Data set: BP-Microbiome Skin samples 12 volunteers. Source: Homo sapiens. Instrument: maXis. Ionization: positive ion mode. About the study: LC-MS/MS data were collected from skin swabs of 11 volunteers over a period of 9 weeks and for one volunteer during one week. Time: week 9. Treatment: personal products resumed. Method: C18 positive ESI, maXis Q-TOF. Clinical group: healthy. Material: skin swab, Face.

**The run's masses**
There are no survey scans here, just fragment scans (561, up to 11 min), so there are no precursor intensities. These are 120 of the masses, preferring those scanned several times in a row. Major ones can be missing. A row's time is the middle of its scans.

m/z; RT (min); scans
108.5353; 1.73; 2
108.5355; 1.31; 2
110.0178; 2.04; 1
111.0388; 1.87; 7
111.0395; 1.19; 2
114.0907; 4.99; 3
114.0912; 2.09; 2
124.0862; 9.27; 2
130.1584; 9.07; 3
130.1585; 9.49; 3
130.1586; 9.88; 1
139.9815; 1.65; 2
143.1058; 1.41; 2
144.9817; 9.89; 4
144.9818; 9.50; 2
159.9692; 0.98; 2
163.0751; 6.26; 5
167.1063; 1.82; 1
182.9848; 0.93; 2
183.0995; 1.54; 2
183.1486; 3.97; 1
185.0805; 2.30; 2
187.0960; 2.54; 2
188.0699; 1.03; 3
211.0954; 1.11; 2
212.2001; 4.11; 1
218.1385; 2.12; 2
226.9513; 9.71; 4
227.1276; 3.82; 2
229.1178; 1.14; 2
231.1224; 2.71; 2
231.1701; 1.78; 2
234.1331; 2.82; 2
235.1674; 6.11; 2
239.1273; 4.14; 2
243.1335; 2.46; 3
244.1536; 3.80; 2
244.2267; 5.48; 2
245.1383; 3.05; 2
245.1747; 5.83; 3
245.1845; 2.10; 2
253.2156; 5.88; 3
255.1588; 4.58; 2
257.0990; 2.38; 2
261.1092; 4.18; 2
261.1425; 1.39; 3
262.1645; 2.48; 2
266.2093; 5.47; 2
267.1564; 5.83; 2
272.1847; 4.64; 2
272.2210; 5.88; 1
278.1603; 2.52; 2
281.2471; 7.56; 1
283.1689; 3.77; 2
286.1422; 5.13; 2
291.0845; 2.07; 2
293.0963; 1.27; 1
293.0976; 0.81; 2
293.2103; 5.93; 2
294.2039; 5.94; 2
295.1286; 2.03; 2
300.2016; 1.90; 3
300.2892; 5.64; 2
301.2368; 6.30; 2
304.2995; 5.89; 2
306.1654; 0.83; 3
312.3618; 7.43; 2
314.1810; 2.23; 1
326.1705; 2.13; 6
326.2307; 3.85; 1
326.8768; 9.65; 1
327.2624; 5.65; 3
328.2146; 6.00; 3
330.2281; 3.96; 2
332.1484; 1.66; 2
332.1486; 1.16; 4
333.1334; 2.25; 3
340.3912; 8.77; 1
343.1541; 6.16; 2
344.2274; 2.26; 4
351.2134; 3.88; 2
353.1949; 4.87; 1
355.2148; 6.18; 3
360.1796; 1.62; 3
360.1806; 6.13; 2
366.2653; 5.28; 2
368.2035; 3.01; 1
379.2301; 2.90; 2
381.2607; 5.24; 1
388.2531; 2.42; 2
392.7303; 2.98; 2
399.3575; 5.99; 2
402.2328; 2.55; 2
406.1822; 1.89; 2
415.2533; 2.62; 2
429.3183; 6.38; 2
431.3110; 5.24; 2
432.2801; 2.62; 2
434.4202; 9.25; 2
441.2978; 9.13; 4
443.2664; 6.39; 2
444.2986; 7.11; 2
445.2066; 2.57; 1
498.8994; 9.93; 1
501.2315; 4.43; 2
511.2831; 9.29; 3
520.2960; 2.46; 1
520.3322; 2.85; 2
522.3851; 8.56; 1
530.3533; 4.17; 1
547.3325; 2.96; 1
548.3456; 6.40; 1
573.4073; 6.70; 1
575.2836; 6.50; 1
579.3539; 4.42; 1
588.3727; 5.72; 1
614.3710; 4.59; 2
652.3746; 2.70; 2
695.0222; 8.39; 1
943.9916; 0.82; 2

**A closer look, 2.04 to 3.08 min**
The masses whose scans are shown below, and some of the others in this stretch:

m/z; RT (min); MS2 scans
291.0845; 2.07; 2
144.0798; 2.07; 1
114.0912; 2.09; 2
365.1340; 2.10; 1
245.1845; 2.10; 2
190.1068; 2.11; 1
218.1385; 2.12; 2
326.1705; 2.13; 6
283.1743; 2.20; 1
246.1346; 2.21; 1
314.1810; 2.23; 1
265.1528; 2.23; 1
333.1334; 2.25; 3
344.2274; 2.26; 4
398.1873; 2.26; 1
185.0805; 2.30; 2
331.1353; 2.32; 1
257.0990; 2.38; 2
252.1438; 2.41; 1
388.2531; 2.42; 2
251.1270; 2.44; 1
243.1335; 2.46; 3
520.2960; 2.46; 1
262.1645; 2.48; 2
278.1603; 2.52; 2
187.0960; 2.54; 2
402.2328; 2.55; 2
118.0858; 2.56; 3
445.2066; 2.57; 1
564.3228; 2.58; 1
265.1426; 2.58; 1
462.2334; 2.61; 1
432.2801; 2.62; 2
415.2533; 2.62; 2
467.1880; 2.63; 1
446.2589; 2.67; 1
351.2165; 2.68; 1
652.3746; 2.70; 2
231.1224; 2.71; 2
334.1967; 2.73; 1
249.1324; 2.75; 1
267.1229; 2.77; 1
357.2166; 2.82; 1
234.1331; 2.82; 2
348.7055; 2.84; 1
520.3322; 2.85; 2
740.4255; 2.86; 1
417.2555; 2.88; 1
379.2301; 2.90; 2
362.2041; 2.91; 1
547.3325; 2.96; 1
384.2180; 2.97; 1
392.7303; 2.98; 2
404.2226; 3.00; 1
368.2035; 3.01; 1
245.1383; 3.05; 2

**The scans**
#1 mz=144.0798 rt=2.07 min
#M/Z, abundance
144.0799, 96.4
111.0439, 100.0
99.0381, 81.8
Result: Tentative composition C10H10N+. Possibly formed in the source.

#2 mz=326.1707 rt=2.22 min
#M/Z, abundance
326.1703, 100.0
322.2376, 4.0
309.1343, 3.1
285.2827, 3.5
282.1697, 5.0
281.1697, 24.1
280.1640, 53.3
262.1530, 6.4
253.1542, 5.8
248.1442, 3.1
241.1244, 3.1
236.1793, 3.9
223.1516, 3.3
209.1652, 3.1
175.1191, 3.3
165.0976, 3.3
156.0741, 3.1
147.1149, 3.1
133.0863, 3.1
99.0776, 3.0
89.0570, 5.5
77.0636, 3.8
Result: C15H24N3O5+; most likely C15H23N3O5 as [M+H]+. No structure assigned. Class: Carboxylic acids and derivatives. This scan alone may not settle the call.
Structure candidates for C15H23N3O5 [M+H]+, most likely first:
O=C(O)CCCCCCCC(=O)NC(Cc1cnc[nH]1)C(=O)O (in silico) (14%)
not listed (86%)
Annotated peaks:
133.0863: C6H13O3+
209.1652: C12H21N2O+
253.1542: C13H21N2O3+
262.1530: C14H20N3O2+
280.1640: C14H22N3O3+
326.1703: C15H24N3O5+ (precursor)

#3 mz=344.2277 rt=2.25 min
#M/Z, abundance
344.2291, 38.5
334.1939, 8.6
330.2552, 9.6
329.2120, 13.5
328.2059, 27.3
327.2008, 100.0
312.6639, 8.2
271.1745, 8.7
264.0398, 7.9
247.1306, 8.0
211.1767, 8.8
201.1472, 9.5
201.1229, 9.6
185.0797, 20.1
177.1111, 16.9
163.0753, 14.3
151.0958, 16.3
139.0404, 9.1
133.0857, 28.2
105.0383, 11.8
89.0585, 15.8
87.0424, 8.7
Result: C14H30O8, seen as [M+NH4]+; assigned to heptaethylene glycol, OCCOCCOCCOCCOCCOCCOCCO. Class: Organooxygen compounds. This scan alone may not settle the call.
Structure candidates for C14H30O8 [M+NH4]+, most likely first:
heptaethylene glycol, OCCOCCOCCOCCOCCOCCOCCO (91%)
not listed (9%)
Annotated peaks:
89.0585: C4H9O2+ from *CCOCCO
133.0857: C6H13O3+ from *CCOCCOCCO
151.0958: C6H15O4+ from *OCCOCCOCCO
163.0753: C10H11O2+
177.1111: C8H17O4+ from *CCOCCOCCOCCO
185.0797: C9H13O4+
201.1472: C11H21O3+
327.2008: C14H31O8+
344.2291: C14H34NO8+ (precursor)

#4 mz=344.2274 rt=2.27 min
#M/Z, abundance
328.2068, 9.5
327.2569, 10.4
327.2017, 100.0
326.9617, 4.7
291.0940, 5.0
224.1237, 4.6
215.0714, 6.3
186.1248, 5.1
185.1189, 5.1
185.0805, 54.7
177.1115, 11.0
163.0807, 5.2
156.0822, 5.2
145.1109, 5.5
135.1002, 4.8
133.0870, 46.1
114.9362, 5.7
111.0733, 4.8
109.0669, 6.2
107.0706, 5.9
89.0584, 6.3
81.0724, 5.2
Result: [M+NH4]+ of C14H30O8, probably heptaethylene glycol, OCCOCCOCCOCCOCCOCCOCCO. Class: Organooxygen compounds.
Structure candidates for C14H30O8 [M+NH4]+, most likely first:
heptaethylene glycol, OCCOCCOCCOCCOCCOCCOCCO (82%)
not listed (18%)
Annotated peaks:
89.0584: C4H9O2+ from *CCOCCO
107.0706: C4H11O3+ from *OCCOCCO
133.0870: C6H13O3+ from *CCOCCOCCO
135.1002: C6H15O3+ from *CCOCCOCCO
177.1115: C8H17O4+ from *CCOCCOCCOCCO
185.0805: C9H13O4+
327.2017: C14H31O8+

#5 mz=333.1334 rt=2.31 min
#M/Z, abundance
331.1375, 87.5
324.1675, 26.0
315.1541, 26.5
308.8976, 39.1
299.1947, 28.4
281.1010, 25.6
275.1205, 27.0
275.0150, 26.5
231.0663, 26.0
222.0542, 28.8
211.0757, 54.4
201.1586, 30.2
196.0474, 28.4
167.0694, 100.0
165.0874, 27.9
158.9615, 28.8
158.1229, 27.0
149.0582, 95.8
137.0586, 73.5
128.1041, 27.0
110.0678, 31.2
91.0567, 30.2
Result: Tentative composition C18H21O6+. Much of the strong signal is not assigned to this ion.

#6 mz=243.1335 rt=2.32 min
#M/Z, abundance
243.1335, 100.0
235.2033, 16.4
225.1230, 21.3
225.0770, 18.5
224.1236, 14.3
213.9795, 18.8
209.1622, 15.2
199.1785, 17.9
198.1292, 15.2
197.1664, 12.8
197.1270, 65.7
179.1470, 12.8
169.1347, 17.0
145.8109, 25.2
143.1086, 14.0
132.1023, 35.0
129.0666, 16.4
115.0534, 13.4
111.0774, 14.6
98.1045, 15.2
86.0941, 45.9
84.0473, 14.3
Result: C11H19N2O4+; most likely C11H18N2O4 as [M+H]+. No structure assigned.

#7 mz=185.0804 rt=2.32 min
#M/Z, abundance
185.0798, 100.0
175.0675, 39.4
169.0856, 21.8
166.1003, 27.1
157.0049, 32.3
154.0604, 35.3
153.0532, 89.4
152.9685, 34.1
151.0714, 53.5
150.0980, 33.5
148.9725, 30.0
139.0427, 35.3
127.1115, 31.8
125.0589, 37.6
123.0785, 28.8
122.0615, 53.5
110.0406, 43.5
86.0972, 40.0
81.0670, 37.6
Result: Losses from the precursor: CH4O to 153.0532, C2H4O2 to 125.0589.

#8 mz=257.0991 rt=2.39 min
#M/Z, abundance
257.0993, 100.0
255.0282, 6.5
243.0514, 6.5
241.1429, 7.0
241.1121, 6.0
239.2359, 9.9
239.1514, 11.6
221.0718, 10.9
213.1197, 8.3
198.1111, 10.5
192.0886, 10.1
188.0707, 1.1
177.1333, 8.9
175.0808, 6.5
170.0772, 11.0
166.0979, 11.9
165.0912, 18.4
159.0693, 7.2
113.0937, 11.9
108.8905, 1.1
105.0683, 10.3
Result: Ion formula C10H18NaO6+; adduct and structure open. Another ion of the same compound would help confirm this.

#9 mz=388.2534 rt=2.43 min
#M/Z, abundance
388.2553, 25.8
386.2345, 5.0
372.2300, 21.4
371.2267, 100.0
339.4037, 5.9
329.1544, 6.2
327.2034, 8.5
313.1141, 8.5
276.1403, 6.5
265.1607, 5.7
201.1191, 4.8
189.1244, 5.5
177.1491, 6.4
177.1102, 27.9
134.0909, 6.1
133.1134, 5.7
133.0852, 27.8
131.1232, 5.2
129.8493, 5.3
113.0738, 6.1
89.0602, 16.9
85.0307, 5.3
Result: Tentatively Octaethylene glycol, OCCOCCOCCOCCOCCOCCOCCOCCO or a related isomer (C16H34O9, [M+NH4]+). This scan alone may not settle the call.
Structure candidates for C16H34O9 [M+NH4]+, most likely first:
Octaethylene glycol, OCCOCCOCCOCCOCCOCCOCCOCCO (31%)
not listed (69%)
Annotated peaks:
89.0602: C4H9O2+
133.0852: C6H13O3+
177.1491: C9H21O3+
327.2034: C14H31O8+
371.2267: C16H35O9+
388.2553: C16H38NO9+ (precursor)

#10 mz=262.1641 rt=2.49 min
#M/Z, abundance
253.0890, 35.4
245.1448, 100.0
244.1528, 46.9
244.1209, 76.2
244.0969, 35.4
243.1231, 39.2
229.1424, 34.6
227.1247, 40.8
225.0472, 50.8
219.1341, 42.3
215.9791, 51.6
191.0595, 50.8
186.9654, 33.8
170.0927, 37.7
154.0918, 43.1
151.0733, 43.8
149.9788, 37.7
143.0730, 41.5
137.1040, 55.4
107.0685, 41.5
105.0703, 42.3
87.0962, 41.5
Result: Losses from the precursor: H2O to 244.1528. Small ions: 105.0703 C8H9+.

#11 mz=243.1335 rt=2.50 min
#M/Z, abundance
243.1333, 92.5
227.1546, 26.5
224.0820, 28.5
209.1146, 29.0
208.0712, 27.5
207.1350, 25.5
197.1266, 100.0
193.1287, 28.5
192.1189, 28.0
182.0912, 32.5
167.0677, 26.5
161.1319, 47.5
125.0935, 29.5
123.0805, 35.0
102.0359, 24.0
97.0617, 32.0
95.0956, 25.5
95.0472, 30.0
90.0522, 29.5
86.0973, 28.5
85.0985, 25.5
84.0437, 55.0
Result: Tentative composition C11H19N2O4+. Much of the strong signal is not assigned to this ion.

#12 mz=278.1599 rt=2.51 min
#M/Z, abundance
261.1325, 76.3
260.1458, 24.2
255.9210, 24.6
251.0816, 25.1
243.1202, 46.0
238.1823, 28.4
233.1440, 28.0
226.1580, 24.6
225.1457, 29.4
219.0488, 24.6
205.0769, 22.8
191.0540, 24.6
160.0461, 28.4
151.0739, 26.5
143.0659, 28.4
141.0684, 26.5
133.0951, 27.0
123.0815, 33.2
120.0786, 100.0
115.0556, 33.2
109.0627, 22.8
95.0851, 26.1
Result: Tentative composition C12H24NO6+.

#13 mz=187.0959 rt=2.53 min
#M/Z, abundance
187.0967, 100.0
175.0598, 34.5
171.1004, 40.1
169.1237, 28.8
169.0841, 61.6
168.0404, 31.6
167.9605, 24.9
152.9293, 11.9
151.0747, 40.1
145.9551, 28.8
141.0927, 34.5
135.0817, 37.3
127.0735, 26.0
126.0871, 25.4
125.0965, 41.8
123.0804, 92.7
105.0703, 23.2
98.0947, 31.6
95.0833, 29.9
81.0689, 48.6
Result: Ion formula C9H15O4+; adduct and structure open.

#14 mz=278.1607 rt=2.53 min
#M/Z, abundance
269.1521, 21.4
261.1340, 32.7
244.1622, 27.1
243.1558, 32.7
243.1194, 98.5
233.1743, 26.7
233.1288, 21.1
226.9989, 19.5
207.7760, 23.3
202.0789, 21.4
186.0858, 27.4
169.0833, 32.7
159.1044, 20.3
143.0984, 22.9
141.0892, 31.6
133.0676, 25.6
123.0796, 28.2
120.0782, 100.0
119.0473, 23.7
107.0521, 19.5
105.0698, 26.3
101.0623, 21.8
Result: Losses from the precursor: NH3 to 261.1340. Small ions: 105.0698 C8H9+.

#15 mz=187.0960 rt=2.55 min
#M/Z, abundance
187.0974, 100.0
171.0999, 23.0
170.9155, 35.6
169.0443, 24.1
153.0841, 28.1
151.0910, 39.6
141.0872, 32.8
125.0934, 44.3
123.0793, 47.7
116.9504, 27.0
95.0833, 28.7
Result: Tentative composition C9H15O4+.

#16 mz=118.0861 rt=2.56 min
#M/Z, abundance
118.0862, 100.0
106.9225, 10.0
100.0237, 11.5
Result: Tentative composition C5H12NO2+. This scan alone may not settle the call.

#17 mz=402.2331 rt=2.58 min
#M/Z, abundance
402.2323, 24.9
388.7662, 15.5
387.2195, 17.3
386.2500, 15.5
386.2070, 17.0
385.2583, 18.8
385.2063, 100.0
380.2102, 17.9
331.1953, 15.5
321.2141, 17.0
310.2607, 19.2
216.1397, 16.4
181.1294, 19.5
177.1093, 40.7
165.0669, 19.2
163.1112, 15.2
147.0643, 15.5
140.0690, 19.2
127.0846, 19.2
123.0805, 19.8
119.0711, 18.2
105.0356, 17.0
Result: Losses from the precursor: NH3 to 385.2063.

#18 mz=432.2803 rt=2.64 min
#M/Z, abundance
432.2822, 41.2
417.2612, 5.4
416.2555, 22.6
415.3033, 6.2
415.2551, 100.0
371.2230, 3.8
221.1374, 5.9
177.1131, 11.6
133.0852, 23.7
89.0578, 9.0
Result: Tentative composition C18H42NO10+. Another ion of the same compound would help confirm this.
Annotated peaks:
133.0852: C6H13O3+
177.1131: C8H17O4+
221.1374: C10H21O5+
415.2551: C18H39O10+
432.2822: C18H42NO10+ (precursor)

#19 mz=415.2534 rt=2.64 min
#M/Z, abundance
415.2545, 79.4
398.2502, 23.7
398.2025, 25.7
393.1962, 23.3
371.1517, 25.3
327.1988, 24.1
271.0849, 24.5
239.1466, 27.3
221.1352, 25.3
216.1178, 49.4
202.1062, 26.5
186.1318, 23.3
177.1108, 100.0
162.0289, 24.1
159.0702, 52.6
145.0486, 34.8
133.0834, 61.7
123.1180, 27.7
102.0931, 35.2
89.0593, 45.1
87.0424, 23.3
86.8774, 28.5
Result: Tentatively Nonaethylene glycol, OCCOCCOCCOCCOCCOCCOCCOCCOCCO (C18H38O10, [M+H]+). Much of the strong signal is not assigned to this ion.

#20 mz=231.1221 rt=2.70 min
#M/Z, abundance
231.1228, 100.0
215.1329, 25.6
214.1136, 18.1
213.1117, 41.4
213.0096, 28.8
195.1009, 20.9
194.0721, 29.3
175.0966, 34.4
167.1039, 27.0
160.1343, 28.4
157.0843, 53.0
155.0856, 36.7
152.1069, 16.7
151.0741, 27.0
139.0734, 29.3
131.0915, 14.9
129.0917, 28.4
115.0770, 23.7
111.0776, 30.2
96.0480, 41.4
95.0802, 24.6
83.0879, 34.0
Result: Tentative composition C11H19O5+. Much of the strong signal is not assigned to this ion.

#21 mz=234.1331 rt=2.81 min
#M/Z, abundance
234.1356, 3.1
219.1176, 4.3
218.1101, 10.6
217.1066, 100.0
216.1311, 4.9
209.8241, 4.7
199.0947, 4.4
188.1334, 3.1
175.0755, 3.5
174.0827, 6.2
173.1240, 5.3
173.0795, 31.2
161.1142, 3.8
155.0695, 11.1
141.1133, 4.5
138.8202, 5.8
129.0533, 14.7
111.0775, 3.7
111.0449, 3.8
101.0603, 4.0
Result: [M+NH4]+ of C10H16O5, probably Lactone G (AA-DEG), O=C1CCCCC(=O)OCCOCCO1.
Structure candidates for C10H16O5 [M+NH4]+, most likely first:
Lactone G (AA-DEG), O=C1CCCCC(=O)OCCOCCO1 (86%)
not listed (14%)
Annotated peaks:
129.0533: C6H9O3+
155.0695: C8H11O3+
173.0795: C8H13O4+
199.0947: C10H15O4+
217.1066: C10H17O5+
234.1356: C10H20NO5+ (precursor)

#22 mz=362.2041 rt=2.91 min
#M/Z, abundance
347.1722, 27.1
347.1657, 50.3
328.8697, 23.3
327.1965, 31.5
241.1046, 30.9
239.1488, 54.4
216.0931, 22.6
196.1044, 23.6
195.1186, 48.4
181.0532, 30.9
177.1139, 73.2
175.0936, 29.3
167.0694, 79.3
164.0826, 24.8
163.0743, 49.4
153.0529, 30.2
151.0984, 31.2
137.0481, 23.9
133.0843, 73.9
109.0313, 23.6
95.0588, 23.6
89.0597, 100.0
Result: Small ions: 89.0597 C4H9O2+.

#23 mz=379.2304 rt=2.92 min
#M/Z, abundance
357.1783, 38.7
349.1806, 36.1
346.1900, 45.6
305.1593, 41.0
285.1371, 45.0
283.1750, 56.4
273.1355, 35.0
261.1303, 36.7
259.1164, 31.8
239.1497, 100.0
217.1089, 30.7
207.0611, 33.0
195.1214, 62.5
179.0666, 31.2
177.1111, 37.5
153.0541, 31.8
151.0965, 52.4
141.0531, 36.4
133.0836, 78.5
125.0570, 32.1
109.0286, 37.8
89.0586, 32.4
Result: Small ions: 89.0586 C4H9O2+.

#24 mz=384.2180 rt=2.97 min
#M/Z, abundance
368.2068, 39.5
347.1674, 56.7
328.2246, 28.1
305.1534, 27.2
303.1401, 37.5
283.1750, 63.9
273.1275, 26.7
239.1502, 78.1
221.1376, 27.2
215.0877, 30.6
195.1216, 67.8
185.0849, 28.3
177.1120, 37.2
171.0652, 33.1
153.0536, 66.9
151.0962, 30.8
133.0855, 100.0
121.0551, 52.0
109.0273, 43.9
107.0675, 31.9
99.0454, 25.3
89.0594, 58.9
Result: Small ions: 99.0454 C5H7O2+, 89.0594 C4H9O2+.

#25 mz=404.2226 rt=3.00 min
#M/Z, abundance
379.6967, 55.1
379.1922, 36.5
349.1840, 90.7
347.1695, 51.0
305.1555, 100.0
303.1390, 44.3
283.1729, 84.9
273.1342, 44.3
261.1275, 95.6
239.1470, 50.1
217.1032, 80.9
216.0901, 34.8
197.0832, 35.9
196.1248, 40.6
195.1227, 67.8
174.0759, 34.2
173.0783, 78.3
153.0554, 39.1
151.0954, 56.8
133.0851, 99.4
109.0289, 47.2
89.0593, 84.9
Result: Small ions: 89.0593 C4H9O2+.

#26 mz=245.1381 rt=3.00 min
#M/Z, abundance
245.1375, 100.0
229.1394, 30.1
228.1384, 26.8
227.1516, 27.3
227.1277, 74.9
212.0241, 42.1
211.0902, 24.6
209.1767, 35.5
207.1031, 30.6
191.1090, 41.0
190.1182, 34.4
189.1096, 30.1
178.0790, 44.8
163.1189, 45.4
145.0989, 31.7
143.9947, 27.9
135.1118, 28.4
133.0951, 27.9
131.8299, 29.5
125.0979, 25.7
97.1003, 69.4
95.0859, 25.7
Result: Tentative composition C12H21O5+. This scan alone may not settle the call. Much of the strong signal is not assigned to this ion.

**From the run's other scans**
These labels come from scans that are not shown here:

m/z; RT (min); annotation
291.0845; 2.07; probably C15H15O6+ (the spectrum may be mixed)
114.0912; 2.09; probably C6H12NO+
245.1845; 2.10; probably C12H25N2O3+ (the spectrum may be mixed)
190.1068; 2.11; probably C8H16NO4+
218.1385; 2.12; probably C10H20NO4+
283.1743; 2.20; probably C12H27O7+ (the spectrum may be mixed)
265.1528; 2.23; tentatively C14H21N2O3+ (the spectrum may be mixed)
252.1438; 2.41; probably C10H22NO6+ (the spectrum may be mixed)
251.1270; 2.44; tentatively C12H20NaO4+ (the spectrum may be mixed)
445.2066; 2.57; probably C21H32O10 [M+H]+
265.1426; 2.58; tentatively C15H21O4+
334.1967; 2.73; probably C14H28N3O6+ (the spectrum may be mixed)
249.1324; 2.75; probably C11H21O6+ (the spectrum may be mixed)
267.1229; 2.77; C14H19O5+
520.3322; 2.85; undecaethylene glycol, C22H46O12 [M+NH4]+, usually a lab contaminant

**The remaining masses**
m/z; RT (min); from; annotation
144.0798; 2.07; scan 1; tentatively C10H10N+
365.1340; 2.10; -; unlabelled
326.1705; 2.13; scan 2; probably C15H23N3O5 [M+H]+
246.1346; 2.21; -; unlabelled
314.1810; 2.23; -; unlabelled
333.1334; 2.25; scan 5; tentatively C18H21O6+ (the spectrum may be mixed)
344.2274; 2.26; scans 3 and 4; likely heptaethylene glycol, C14H30O8 [M+NH4]+, usually a lab contaminant
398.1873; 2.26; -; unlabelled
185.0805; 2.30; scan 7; unlabelled
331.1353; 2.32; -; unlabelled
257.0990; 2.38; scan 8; probably C10H18NaO6+
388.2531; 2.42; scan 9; tentatively Octaethylene glycol or an isomer, C16H34O9 [M+NH4]+, usually a lab contaminant
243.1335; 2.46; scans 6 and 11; probably C11H18N2O4 [M+H]+
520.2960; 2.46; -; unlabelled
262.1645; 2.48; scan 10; unlabelled
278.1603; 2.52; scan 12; tentatively C12H24NO6+
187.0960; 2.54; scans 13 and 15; probably C9H15O4+
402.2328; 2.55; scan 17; unlabelled
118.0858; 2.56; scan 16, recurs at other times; tentatively C5H12NO2+ (perhaps background, or a peak's tail)
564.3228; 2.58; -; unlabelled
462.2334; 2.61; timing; probably [M+NH4]+ of the molecule that gives 445.2066 (C21H32O10)
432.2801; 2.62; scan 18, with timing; probably [M+NH4]+ of the molecule that gives 415.2533 (tentatively Nonaethylene glycol), usually a lab contaminant
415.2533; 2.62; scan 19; tentatively Nonaethylene glycol, C18H38O10 [M+H]+ (the spectrum may be mixed), usually a lab contaminant
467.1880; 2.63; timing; probably [M+Na]+ of the molecule that gives 445.2066 (C21H32O10)
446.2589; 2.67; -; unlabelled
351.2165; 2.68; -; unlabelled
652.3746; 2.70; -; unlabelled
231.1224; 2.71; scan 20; tentatively C11H19O5+ (the spectrum may be mixed)
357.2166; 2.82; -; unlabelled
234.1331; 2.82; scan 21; likely Lactone G (AA-DEG), C10H16O5 [M+NH4]+, usually a lab contaminant
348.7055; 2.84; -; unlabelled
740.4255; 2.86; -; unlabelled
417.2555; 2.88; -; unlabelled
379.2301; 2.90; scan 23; unlabelled
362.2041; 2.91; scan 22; unlabelled
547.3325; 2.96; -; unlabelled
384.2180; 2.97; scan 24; unlabelled
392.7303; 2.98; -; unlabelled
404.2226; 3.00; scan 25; unlabelled
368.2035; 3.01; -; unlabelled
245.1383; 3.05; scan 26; tentatively C12H21O5+ (the spectrum may be mixed)

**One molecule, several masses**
- At 2.57 min, 3 masses probably come from one molecule, C21H32O10: 445.2066 [M+H]+, 467.1880 [M+Na]+ and 462.2334 [M+NH4]+.
- At 2.62 min, 2 masses probably come from one molecule, tentatively Nonaethylene glycol (C18H38O10), usually a lab contaminant: 415.2533 [M+H]+ and 432.2801 [M+NH4]+.